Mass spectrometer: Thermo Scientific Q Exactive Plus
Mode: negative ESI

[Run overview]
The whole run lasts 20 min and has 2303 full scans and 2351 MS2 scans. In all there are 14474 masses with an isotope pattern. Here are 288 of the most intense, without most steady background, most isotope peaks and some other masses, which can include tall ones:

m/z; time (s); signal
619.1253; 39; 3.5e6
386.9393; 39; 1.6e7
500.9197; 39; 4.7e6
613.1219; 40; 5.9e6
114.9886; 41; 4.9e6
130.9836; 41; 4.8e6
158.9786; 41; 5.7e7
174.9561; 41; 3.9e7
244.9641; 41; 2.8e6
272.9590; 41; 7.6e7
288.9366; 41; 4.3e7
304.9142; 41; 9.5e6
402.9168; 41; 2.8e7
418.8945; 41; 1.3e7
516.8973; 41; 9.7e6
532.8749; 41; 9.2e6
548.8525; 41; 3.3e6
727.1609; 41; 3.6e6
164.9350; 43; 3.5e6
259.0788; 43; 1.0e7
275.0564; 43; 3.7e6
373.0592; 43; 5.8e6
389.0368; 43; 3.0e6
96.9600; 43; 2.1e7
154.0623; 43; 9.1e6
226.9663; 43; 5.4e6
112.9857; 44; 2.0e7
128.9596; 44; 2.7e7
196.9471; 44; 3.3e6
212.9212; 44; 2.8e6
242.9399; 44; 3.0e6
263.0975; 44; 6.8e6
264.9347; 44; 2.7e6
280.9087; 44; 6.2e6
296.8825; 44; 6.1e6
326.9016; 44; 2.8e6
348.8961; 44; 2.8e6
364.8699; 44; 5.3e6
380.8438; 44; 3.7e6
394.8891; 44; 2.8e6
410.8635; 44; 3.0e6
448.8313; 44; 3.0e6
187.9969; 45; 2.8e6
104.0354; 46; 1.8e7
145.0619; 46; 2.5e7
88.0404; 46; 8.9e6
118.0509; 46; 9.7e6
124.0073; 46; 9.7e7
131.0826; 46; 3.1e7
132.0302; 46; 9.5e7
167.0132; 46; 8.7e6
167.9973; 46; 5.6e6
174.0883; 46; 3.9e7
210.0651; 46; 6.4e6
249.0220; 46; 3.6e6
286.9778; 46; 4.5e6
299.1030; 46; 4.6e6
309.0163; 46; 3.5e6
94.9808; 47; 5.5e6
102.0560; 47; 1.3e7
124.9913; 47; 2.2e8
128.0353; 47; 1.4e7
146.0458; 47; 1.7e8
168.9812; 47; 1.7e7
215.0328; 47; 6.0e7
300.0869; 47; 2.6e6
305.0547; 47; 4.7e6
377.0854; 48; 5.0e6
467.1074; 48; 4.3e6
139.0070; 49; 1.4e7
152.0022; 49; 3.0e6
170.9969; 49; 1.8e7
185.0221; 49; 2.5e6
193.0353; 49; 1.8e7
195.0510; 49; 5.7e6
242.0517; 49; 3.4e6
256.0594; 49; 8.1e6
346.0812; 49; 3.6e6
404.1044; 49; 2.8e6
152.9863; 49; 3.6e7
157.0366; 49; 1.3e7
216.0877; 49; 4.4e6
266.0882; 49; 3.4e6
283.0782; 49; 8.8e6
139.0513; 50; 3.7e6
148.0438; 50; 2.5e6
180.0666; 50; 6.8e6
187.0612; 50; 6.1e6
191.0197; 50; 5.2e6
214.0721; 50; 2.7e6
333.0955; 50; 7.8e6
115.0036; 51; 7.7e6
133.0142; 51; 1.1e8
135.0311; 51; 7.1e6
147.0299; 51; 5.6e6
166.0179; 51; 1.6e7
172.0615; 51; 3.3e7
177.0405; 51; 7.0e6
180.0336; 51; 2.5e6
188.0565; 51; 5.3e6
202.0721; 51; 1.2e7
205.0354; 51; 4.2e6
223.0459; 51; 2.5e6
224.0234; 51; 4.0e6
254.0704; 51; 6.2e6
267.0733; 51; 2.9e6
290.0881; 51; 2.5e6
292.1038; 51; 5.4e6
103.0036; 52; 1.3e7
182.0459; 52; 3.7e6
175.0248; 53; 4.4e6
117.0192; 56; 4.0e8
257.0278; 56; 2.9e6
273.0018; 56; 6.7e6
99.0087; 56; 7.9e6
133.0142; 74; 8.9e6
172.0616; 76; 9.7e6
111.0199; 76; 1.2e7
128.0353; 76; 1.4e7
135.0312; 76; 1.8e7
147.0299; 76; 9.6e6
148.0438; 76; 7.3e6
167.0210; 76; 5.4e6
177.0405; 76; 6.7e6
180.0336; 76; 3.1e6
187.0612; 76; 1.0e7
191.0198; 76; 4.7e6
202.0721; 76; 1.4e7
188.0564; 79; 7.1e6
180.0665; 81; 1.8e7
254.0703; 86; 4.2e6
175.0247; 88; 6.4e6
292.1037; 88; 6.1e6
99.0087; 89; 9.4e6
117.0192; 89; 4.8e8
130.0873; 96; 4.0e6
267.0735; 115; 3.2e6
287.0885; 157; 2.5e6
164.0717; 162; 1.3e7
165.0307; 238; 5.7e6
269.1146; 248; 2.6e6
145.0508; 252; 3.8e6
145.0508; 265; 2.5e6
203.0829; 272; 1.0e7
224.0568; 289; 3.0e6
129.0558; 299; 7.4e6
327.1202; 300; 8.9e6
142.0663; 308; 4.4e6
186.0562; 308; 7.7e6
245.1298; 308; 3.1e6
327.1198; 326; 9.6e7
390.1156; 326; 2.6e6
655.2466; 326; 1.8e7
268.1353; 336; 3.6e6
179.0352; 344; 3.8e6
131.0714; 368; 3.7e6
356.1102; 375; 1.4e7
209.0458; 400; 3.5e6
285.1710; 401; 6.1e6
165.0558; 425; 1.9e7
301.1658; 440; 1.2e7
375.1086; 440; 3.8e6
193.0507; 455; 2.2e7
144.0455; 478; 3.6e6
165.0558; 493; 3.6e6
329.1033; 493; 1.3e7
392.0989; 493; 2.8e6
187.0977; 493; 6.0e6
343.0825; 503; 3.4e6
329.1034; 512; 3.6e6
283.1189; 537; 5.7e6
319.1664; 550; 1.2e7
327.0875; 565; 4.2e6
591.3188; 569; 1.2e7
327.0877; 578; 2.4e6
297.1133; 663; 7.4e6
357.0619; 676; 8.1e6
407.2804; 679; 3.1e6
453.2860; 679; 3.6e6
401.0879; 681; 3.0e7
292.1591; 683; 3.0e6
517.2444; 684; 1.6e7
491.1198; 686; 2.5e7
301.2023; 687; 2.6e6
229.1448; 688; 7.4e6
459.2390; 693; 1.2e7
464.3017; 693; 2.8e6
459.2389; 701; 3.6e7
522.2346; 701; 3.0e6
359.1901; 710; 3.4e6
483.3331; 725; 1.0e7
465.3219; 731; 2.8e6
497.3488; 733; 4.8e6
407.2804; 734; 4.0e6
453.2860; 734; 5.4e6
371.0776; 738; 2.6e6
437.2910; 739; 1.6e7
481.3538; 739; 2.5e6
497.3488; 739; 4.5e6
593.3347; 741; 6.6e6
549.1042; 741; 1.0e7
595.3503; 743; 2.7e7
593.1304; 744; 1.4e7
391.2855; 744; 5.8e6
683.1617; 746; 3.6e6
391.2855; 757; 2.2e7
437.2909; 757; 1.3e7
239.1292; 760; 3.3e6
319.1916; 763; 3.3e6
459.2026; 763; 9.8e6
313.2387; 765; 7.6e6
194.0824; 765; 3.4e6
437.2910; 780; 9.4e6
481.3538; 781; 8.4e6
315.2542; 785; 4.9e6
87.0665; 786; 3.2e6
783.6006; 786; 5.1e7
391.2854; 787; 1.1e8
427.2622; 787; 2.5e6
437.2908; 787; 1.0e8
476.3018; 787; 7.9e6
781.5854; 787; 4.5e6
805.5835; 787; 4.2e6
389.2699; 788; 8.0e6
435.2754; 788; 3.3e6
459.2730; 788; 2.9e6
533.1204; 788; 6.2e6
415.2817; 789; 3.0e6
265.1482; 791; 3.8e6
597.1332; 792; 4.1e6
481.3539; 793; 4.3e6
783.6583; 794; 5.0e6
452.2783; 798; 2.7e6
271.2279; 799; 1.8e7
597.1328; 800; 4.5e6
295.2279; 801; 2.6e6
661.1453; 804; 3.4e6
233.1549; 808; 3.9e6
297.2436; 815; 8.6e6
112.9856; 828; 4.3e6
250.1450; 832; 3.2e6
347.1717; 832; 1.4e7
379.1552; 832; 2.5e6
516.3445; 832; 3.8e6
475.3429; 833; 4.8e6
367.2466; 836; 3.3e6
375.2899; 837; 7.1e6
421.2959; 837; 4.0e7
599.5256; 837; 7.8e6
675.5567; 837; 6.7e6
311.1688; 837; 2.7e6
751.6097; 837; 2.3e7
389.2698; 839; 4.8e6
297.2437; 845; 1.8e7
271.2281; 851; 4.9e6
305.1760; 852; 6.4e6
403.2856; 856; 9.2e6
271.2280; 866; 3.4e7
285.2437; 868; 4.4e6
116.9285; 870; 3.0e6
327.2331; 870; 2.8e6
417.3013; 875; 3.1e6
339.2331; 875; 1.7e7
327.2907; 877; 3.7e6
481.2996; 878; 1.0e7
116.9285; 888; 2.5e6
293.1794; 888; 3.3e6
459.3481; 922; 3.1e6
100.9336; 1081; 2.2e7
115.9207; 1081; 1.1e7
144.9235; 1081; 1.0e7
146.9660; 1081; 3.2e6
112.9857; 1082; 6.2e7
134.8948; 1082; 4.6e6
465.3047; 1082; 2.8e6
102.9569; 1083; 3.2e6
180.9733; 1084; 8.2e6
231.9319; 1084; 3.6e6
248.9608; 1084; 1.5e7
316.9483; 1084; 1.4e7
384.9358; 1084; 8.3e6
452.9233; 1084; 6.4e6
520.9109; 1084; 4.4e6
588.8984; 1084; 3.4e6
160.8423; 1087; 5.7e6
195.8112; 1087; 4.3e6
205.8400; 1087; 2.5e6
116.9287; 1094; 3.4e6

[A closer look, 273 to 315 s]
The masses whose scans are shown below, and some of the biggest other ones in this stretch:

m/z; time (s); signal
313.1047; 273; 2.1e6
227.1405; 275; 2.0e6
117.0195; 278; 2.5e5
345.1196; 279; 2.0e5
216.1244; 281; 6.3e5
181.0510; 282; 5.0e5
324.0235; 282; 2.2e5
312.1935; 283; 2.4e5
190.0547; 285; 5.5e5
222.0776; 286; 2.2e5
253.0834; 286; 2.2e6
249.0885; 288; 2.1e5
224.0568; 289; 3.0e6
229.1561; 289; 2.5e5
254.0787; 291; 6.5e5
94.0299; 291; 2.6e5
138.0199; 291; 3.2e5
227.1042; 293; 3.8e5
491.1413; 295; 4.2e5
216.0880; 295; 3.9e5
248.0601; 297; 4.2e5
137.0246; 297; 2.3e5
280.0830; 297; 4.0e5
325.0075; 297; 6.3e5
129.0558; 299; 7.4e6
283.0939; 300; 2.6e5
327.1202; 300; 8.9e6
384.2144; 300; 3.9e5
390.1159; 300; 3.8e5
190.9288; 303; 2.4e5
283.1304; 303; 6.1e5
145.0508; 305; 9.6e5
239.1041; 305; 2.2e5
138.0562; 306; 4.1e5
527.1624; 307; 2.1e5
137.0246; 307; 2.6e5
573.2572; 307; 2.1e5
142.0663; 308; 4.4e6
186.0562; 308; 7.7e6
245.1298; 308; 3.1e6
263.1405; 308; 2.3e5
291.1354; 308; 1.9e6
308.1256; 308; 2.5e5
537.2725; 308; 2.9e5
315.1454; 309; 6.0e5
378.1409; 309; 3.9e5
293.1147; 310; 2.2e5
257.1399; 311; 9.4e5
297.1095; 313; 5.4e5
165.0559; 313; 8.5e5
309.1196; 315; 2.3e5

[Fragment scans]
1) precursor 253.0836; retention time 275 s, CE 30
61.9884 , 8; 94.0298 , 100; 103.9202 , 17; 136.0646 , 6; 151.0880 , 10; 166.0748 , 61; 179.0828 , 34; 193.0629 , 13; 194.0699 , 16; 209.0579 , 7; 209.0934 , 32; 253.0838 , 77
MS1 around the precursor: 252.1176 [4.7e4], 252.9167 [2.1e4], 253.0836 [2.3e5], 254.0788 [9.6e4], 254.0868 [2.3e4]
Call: Ion formula C11H13N2O5-; adduct and structure open. (p = 0.98). Likely class: Carboxylic acids and derivatives. This scan alone may not settle the call.
Annotated peaks:
- 94.0298 C5H4NO-
- 151.0880 C8H11N2O-
- 166.0748 C8H10N2O2-•
- 179.0828 C9H11N2O2- (C2H2O3 lost)
- 194.0699 C9H10N2O3-•
- 209.0934 C10H13N2O3- (CO2 lost)
- 253.0838 C11H13N2O5- (precursor)

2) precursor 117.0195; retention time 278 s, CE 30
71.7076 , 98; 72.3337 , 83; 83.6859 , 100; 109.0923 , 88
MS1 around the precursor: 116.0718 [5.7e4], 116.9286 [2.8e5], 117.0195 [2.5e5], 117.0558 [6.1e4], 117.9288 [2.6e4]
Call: Ion formula probably C4H5O4-. Possibly formed in the source. Some main peaks are unassigned, so the spectrum may be mixed. The spectrum may be mixed.

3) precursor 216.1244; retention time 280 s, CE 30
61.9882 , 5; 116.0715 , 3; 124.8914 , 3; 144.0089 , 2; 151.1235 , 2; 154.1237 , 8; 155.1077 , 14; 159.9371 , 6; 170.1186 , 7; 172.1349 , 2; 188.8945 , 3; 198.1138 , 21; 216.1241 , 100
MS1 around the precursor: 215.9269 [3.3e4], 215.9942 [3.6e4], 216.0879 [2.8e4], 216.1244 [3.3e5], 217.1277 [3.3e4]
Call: Ion formula C10H18NO4-; adduct and structure open. (p = 1.00). Likely class: Carboxylic acids and derivatives.
Annotated peaks:
- 116.0715 C5H10NO2-
- 154.1237 C9H16NO- (CH2O3 lost)
- 155.1077 C9H15O2- (CH3NO2 lost)
- 170.1186 C9H16NO2- (CH2O2 lost)
- 172.1349 C9H18NO2- (CO2 lost)
- 198.1138 C10H16NO3- (H2O lost)
- 216.1241 C10H18NO4- (precursor)

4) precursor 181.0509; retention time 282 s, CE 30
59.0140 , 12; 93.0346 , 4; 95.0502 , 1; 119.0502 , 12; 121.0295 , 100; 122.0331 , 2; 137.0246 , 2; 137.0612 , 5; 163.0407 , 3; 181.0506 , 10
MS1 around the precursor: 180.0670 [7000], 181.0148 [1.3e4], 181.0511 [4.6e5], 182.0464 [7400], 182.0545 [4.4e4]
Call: Ion formula C9H9O4-; adduct and structure open. (p = 1.00).
Annotated peaks:
- 59.0140 C2H3O2-
- 119.0502 C8H7O- (CH2O3 lost)
- 121.0295 C7H5O2- (C2H4O2 lost)
- 137.0612 C8H9O2- (CO2 lost)
- 181.0506 C9H9O4- (precursor)

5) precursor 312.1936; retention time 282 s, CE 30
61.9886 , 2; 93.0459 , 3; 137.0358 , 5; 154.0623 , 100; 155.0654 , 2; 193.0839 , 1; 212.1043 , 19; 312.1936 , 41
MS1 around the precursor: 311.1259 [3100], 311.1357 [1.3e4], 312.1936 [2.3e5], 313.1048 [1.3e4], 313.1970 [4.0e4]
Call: Ion C15H26N3O4-, likely [M-H]- of C15H27N3O4; structure open. (p = 0.87).
Annotated peaks:
- 137.0358 C6H5N2O2-
- 154.0623 C6H8N3O2-
- 212.1043 C9H14N3O3-
- 312.1936 C15H26N3O4- (precursor)
Candidates for C15H27N3O4 [M-H]-, with the chance of each:
- CCCCCC(O)C(CCO)n1cnc(CC(N)C(=O)O)c1 (in silico) (0.23)
- not listed (0.77)

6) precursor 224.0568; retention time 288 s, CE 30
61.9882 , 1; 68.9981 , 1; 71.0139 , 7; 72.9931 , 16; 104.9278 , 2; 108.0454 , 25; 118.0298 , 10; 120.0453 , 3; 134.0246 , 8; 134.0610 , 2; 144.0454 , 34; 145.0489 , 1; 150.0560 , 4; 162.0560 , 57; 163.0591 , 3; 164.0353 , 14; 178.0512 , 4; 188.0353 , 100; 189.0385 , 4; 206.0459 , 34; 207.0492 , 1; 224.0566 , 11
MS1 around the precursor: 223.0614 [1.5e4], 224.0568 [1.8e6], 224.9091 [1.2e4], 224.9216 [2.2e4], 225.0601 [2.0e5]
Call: Ion formula C10H10NO5-; adduct and structure open. (p = 1.00).
Annotated peaks:
- 71.0139 C3H3O2-
- 72.9931 C2HO3-
- 108.0454 C6H6NO-
- 118.0298 C7H4NO-
- 134.0246 C7H4NO2- (C3H6O3 lost)
- 144.0454 C9H6NO- (CH4O4 lost)
- 150.0560 C8H8NO2- (C2H2O3 lost)
- 162.0560 C9H8NO2- (CH2O3 lost)
- 164.0353 C8H6NO3- (C2H4O2 lost)
- 188.0353 C10H6NO3- (2 H2O lost)
- 206.0459 C10H8NO4- (H2O lost)
- 224.0566 C10H10NO5- (precursor)

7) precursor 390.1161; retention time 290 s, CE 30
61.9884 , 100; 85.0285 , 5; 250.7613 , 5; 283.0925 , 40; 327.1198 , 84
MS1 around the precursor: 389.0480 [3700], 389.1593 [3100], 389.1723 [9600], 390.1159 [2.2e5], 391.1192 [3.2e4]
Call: Formula candidates: C14H20N3O10-, score 0.60. Under C14H20N3O10-: peaks explained: 283.0925 C12H15N2O6-, 85.0285 C4H5O2-.

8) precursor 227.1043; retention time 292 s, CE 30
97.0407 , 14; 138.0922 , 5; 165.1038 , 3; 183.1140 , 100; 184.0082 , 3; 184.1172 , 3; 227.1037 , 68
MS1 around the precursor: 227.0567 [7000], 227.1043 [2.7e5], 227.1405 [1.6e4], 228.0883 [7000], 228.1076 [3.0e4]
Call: Ion C10H15N2O4-, likely [M-H]- of C10H16N2O4; structure open. (p = 0.98). Likely class: Carboxylic acids and derivatives.
Annotated peaks:
- 97.0407 C4H5N2O-
- 138.0922 C8H12NO- (C2H3NO3 lost)
- 183.1140 C9H15N2O2- (CO2 lost)
- 227.1037 C10H15N2O4- (precursor)
Candidates for C10H16N2O4 [M-H]-, with the chance of each:
- CC(C)CC1NC(=O)C(CC(=O)O)NC1=O (0.14)
- 2-(5-butan-2-yl-3,6-dioxopiperazin-2-yl)acetic acid, CCC(C)C1NC(=O)C(CC(=O)O)NC1=O (in silico) (0.08)
- not listed (0.78)

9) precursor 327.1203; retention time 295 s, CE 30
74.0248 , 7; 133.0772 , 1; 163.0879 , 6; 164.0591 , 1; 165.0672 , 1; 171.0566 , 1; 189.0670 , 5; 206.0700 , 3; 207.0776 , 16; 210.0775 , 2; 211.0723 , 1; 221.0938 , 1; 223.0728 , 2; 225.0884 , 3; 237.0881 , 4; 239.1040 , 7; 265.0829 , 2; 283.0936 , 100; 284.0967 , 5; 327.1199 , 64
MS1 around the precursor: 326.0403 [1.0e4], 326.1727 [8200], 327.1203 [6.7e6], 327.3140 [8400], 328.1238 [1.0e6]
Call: Ion C14H19N2O7-, likely [M-H]- of C14H20N2O7; structure open. (p = 0.99). Likely class: Carboxylic acids and derivatives.
Annotated peaks:
- 74.0248 C2H4NO2-
- 163.0879 C9H11N2O-
- 189.0670 C10H9N2O2-
- 207.0776 C10H11N2O3-
- 237.0881 C11H13N2O4- (C3H6O3 lost)
- 239.1040 C11H15N2O4- (C3H4O3 lost)
- 283.0936 C12H15N2O6- (C2H4O lost)
- 327.1199 C14H19N2O7- (precursor)
Candidates for C14H20N2O7 [M-H]-, with the chance of each:
- COC1=C(NC(C(=O)O)C(C)O)CC(CO)=CC1=NCC(=O)O (0.23)
- not listed (0.77)

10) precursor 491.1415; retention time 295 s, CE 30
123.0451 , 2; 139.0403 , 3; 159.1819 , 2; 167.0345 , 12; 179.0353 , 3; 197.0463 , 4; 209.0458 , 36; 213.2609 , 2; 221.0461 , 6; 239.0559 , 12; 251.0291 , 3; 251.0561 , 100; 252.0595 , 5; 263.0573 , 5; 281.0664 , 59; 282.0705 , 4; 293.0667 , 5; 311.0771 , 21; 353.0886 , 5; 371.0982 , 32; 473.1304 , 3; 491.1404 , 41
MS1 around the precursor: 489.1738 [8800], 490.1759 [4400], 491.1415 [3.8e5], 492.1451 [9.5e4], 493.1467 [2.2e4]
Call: Ion C20H27O14-, likely [M-H]- of C20H28O14; structure open. (p = 0.99). Likely class: Organooxygen compounds.
Annotated peaks:
- 167.0345 C8H7O4-
- 209.0458 C10H9O5-
- 221.0461 C11H9O5-
- 239.0559 C11H11O6-
- 251.0561 C12H11O6-
- 281.0664 C13H13O7-
- 293.0667 C14H13O7-
- 311.0771 C14H15O8-
- 353.0886 C16H17O9-
- 371.0982 C16H19O10-
- 491.1404 C20H27O14- (precursor)
Candidates for C20H28O14 [M-H]-, with the chance of each:
- CC(=O)c1c(O)c(C2OC(CO)C(O)C(O)C2O)c(O)c(C2OC(CO)C(O)C(O)C2O)c1O (0.49)
- not listed (0.51)

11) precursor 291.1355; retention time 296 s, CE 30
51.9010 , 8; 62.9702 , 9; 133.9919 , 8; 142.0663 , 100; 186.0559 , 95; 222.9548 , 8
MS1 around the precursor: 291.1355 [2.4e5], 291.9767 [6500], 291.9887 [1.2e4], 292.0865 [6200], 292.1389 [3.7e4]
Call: Ion formula probably C15H19N2O4-. (p = 0.61).
Annotated peaks:
- 142.0663 C10H8N-
- 186.0559 C11H8NO2-

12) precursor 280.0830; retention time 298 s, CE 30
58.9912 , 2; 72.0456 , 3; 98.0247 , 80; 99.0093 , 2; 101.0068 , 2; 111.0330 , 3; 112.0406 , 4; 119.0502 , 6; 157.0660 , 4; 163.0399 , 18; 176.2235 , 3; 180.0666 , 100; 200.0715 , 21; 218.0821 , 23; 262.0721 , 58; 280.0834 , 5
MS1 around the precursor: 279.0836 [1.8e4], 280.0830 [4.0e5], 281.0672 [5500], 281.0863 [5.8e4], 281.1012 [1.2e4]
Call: [M-H]- of C13H15NO6, probably O=C(O)CCC(=O)NC(Cc1ccc(O)cc1)C(=O)O. (p = 0.74). Likely class: Carboxylic acids and derivatives.
Annotated peaks:
- 98.0247 C4H4NO2-
- 119.0502 C8H7O-
- 157.0660 C11H9O-
- 163.0399 C9H7O3-
- 180.0666 C9H10NO3-
- 200.0715 C12H10NO2- (CH4O4 lost)
- 218.0821 C12H12NO3- (CH2O3 lost)
- 262.0721 C13H12NO5- (H2O lost)
- 280.0834 C13H14NO6- (precursor)
Candidates for C13H15NO6 [M-H]-, with the chance of each:
- O=C(O)CCC(=O)NC(Cc1ccc(O)cc1)C(=O)O (0.74)
- not listed (0.26)

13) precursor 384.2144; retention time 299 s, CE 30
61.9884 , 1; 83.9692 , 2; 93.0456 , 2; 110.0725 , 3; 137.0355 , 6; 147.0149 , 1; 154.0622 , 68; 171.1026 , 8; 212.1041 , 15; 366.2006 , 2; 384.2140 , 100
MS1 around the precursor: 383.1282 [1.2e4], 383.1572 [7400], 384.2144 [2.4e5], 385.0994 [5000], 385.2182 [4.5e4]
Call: Ion C18H30N3O6-, likely [M-H]- of C18H31N3O6; structure open. (p = 0.98). Likely class: Carboxylic acids and derivatives.
Annotated peaks:
- 110.0725 C5H8N3-
- 137.0355 C6H5N2O2-
- 154.0622 C6H8N3O2-
- 171.1026 C9H15O3-
- 212.1041 C9H14N3O3-
- 384.2140 C18H30N3O6- (precursor)

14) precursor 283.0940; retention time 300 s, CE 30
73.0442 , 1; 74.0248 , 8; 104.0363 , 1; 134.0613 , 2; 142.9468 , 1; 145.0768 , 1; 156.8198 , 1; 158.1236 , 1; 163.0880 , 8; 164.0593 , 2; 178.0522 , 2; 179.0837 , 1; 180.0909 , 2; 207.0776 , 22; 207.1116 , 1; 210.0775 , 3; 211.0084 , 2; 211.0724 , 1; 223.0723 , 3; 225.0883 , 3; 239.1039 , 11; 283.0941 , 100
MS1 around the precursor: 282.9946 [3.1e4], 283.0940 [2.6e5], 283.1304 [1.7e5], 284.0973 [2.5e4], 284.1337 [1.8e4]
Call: Appears at about the same time as scan 9, which has this ion among its fragments, so it may be a piece broken off in the ion source. Going by this scan only: Ion formula C12H15N2O6-; adduct and structure open. (p = 0.97). Likely class: Carboxylic acids and derivatives.
Annotated peaks:
- 74.0248 C2H4NO2-
- 134.0613 C8H8NO-
- 145.0768 C9H9N2-
- 163.0880 C9H11N2O-
- 207.0776 C10H11N2O3- (C2H4O3 lost)
- 210.0775 C10H12NO4- (C2H3NO2 lost)
- 211.0724 C9H11N2O4- (C3H4O2 lost)
- 223.0723 C10H11N2O4- (C2H4O2 lost)
- 225.0883 C10H13N2O4- (C2H2O2 lost)
- 239.1039 C11H15N2O4- (CO2 lost)
- 283.0941 C12H15N2O6- (precursor)

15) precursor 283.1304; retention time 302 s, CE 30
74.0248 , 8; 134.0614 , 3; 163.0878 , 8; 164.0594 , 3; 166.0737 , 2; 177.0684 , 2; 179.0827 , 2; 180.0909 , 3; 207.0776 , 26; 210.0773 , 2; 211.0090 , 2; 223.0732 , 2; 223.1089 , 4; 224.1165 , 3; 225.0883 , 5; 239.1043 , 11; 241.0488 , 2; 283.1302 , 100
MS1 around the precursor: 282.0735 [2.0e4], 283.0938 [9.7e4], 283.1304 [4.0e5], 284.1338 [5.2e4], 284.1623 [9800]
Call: Ion formula probably C13H19N2O5-. This ion alone may not settle the call. (p = 0.79).
Annotated peaks:
- 74.0248 C2H4NO2-
- 134.0614 C8H8NO-
- 163.0878 C9H11N2O-
- 164.0594 C8H8N2O2-•
- 179.0827 C9H11N2O2-
- 180.0909 C9H12N2O2-•
- 207.0776 C10H11N2O3- (C3H8O2 lost)
- 210.0773 C10H12NO4- (C3H7NO lost)
- 223.0732 C10H11N2O4- (C3H8O lost)
- 223.1089 C11H15N2O3- (C2H4O2 lost)
- 224.1165 C11H16N2O3-•
- 225.0883 C10H13N2O4- (C3H6O lost)
- 239.1043 C11H15N2O4- (C2H4O lost)
- 283.1302 C13H19N2O5- (precursor)

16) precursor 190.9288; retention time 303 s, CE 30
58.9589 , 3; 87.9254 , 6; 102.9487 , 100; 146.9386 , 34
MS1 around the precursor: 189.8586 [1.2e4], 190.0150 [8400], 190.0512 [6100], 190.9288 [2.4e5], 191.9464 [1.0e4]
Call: Reads as inorganic or metal-containing ion. (p = 0.80)

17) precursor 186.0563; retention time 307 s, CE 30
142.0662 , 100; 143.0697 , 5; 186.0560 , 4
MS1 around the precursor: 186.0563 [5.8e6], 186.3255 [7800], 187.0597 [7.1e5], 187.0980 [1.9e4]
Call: Ion C11H8NO2-, likely [M-H]- of C11H9NO2; structure open. (p = 0.98). Likely class: Indoles and derivatives.
Annotated peaks:
- 142.0662 C10H8N- (CO2 lost)
- 186.0560 C11H8NO2- (precursor)
Candidates for C11H9NO2 [M-H]-, with the chance of each:
- Indoleacrylic acid, O=C(O)C=Cc1c[nH]c2ccccc12 (0.41)
- 1-methyl-1,4-dihydrofuro[3,4-b]indol-3-one, CC1OC(=O)c2[nH]c3ccccc3c21 (0.04)
- not listed (0.55)

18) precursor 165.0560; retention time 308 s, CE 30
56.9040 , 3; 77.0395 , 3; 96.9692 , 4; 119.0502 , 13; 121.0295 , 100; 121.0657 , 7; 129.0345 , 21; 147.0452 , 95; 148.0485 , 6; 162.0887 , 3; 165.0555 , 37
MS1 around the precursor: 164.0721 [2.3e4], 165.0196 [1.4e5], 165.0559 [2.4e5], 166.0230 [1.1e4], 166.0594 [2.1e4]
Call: Ion formula C9H9O3-; adduct and structure open. (p = 1.00).
Annotated peaks:
- 119.0502 C8H7O- (CH2O2 lost)
- 121.0295 C7H5O2- (C2H4O lost)
- 121.0657 C8H9O- (CO2 lost)
- 129.0345 C9H5O- (2 H2O lost)
- 147.0452 C9H7O2- (H2O lost)
- 165.0555 C9H9O3- (precursor)

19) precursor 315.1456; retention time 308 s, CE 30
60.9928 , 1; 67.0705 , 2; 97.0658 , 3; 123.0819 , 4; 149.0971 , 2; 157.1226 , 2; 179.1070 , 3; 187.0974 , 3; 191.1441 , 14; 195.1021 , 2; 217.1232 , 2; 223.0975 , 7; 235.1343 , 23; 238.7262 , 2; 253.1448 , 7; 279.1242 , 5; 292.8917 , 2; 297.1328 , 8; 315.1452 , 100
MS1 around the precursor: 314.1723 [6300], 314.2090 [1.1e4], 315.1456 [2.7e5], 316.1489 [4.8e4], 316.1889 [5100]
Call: Ion C15H23O7-, likely [M-H]- of C15H24O7; structure open. (p = 0.99).
Annotated peaks:
- 60.9928 CHO3-
- 97.0658 C6H9O-
- 123.0819 C8H11O-
- 149.0971 C10H13O-
- 157.1226 C9H17O2-
- 179.1070 C11H15O2-
- 187.0974 C9H15O4-
- 191.1441 C13H19O-
- 195.1021 C11H15O3-
- 217.1232 C14H17O2-
- 223.0975 C12H15O4- (C3H8O3 lost)
- 235.1343 C14H19O3- (CH4O4 lost)
- 253.1448 C14H21O4- (CH2O3 lost)
- 279.1242 C15H19O5- (2 H2O lost)
- 315.1452 C15H23O7- (precursor)

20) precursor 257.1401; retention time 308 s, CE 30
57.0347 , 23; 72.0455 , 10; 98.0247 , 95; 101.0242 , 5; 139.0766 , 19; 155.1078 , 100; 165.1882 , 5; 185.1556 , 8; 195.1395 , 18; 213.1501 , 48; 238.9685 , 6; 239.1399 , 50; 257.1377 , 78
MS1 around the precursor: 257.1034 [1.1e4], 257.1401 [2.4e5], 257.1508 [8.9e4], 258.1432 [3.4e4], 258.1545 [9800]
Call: Ion C13H21O5-, likely [M-H]- of C13H22O5; structure open. This scan alone may not settle the call. (p = 0.91).
Annotated peaks:
- 57.0347 C3H5O-
- 101.0242 C4H5O3-
- 139.0766 C8H11O2-
- 155.1078 C9H15O2-
- 195.1395 C12H19O2- (CH2O3 lost)
- 213.1501 C12H21O3- (CO2 lost)
- 257.1377 C13H21O5- (precursor)

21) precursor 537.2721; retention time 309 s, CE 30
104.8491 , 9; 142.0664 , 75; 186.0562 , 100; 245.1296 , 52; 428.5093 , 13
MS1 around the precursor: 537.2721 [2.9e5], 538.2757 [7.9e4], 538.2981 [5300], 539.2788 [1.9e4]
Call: Formula candidates: C29H37N4O6-, score 0.27.

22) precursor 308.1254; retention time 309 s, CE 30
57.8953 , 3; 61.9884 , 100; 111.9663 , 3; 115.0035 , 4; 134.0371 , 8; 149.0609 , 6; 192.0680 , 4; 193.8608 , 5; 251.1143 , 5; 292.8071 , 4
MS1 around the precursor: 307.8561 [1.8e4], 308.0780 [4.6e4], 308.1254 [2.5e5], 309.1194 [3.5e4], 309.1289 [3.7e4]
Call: This mass peaks at the same time as that of scan 11, and together they fit one molecule, C14H18N2O2, as [M+HCOO]- there and [M+NO3]- here. So this ion is probably C14H18N3O5-.
Annotated peaks:
- 149.0609 C9H9O2-

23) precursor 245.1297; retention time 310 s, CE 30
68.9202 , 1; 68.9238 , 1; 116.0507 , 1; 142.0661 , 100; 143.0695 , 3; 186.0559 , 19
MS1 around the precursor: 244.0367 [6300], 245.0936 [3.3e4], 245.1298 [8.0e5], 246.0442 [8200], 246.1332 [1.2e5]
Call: This mass peaks at the same time as that of scan 11, and together they fit one molecule, C14H18N2O2, as [M+HCOO]- there and [M-H]- here. The ion is then C14H17N2O2-.
Annotated peaks:
- 142.0661 C10H8N-
- 186.0559 C11H8NO2- (C3H9N lost)

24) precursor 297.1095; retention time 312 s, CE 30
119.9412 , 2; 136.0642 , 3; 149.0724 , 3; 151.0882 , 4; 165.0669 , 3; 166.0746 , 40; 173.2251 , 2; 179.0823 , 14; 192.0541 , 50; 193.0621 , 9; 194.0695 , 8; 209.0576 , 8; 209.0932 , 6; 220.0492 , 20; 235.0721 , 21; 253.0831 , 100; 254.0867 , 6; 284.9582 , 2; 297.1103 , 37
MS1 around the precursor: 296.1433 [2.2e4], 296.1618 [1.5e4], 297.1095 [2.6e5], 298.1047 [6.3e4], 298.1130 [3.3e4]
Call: Ion formula probably C13H17N2O6-. (p = 0.79).
Annotated peaks:
- 151.0882 C8H11N2O-
- 166.0746 C8H10N2O2-•
- 179.0823 C9H11N2O2-
- 192.0541 C9H8N2O3-•
- 193.0621 C9H9N2O3-
- 209.0932 C10H13N2O3- (C3H4O3 lost)
- 220.0492 C10H8N2O4-•
- 235.0721 C11H11N2O4- (C2H6O2 lost)
- 253.0831 C11H13N2O5- (C2H4O lost)
- 297.1103 C13H17N2O6- (precursor)

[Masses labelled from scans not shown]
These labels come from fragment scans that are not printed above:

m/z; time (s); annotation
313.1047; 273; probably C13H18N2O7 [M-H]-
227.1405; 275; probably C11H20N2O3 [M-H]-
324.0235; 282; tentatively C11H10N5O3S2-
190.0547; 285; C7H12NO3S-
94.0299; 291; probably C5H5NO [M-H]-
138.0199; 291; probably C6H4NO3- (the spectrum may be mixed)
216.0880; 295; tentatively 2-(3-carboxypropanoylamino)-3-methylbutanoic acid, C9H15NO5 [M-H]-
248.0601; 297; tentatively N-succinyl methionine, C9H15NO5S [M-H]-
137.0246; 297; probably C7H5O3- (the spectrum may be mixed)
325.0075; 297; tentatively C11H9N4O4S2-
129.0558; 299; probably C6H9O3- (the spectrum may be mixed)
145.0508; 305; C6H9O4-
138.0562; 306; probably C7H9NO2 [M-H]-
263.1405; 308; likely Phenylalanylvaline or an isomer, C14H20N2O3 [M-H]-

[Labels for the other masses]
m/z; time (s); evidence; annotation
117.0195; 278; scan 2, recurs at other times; tentatively C4H5O4- (the spectrum may be mixed) (perhaps background, or a peak's tail)
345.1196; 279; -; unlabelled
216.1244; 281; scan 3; C10H18NO4-
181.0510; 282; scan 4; C9H9O4-
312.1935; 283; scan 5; probably C15H27N3O4 [M-H]-
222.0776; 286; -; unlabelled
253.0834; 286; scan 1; probably C11H13N2O5-
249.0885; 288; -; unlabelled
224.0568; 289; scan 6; C10H10NO5-
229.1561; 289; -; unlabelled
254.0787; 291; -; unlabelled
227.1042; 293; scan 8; probably C10H16N2O4 [M-H]-
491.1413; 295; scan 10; probably C20H28O14 [M-H]-
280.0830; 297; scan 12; likely O=C(O)CCC(=O)NC(Cc1ccc(O)cc1)C(=O)O, C13H15NO6 [M-H]-
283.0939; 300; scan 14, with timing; C12H15N2O6-, probably an in-source fragment of the molecule that gives 327.1202 (C14H20N2O7)
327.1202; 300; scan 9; probably C14H20N2O7 [M-H]-
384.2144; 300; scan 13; probably C18H31N3O6 [M-H]-
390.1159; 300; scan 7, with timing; probably [M+NO3]- of the molecule that gives 327.1202 (C14H20N2O7)
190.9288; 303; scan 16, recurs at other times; probably an inorganic or metal-containing ion (perhaps background, or a peak's tail)
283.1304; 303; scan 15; tentatively C13H19N2O5-
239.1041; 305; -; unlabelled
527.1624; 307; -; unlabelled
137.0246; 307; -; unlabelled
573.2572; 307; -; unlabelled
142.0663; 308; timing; probably an in-source fragment of the molecule that gives 186.0562 (C11H9NO2)
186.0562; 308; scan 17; probably C11H9NO2 [M-H]-
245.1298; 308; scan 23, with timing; probably [M-H]- of the molecule that gives 291.1354 (tentatively C14H18N2O2)
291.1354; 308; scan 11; tentatively C15H19N2O4-, which with 245.1298 and 308.1256 fits [M+HCOO]- of C14H18N2O2
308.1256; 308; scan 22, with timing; probably [M+NO3]- of the molecule that gives 291.1354 (tentatively C14H18N2O2)
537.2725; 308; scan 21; unlabelled
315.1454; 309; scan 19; probably C15H24O7 [M-H]-
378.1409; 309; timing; probably [M+NO3]- of the molecule that gives 315.1454 (C15H24O7)
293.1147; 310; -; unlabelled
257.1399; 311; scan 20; probably C13H22O5 [M-H]-
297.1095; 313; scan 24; tentatively C13H17N2O6-
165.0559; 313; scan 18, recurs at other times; C9H9O3- (perhaps background, or a peak's tail)
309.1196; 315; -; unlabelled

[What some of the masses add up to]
- At 300 s, 3 masses probably come from one molecule, C14H20N2O7: 327.1202 [M-H]-, 390.1159 [M+NO3]- and 283.0939 fragment.
- At 308 s, 2 masses probably come from one molecule, C11H9NO2: 186.0562 [M-H]- and 142.0663 fragment.
- At 308 s, 3 masses probably come from one molecule, C14H18N2O2: 291.1354 [M+HCOO]-, 245.1298 [M-H]- and 308.1256 [M+NO3]-.
- At 309 s, 2 masses probably come from one molecule, C15H24O7: 315.1454 [M-H]- and 378.1409 [M+NO3]-.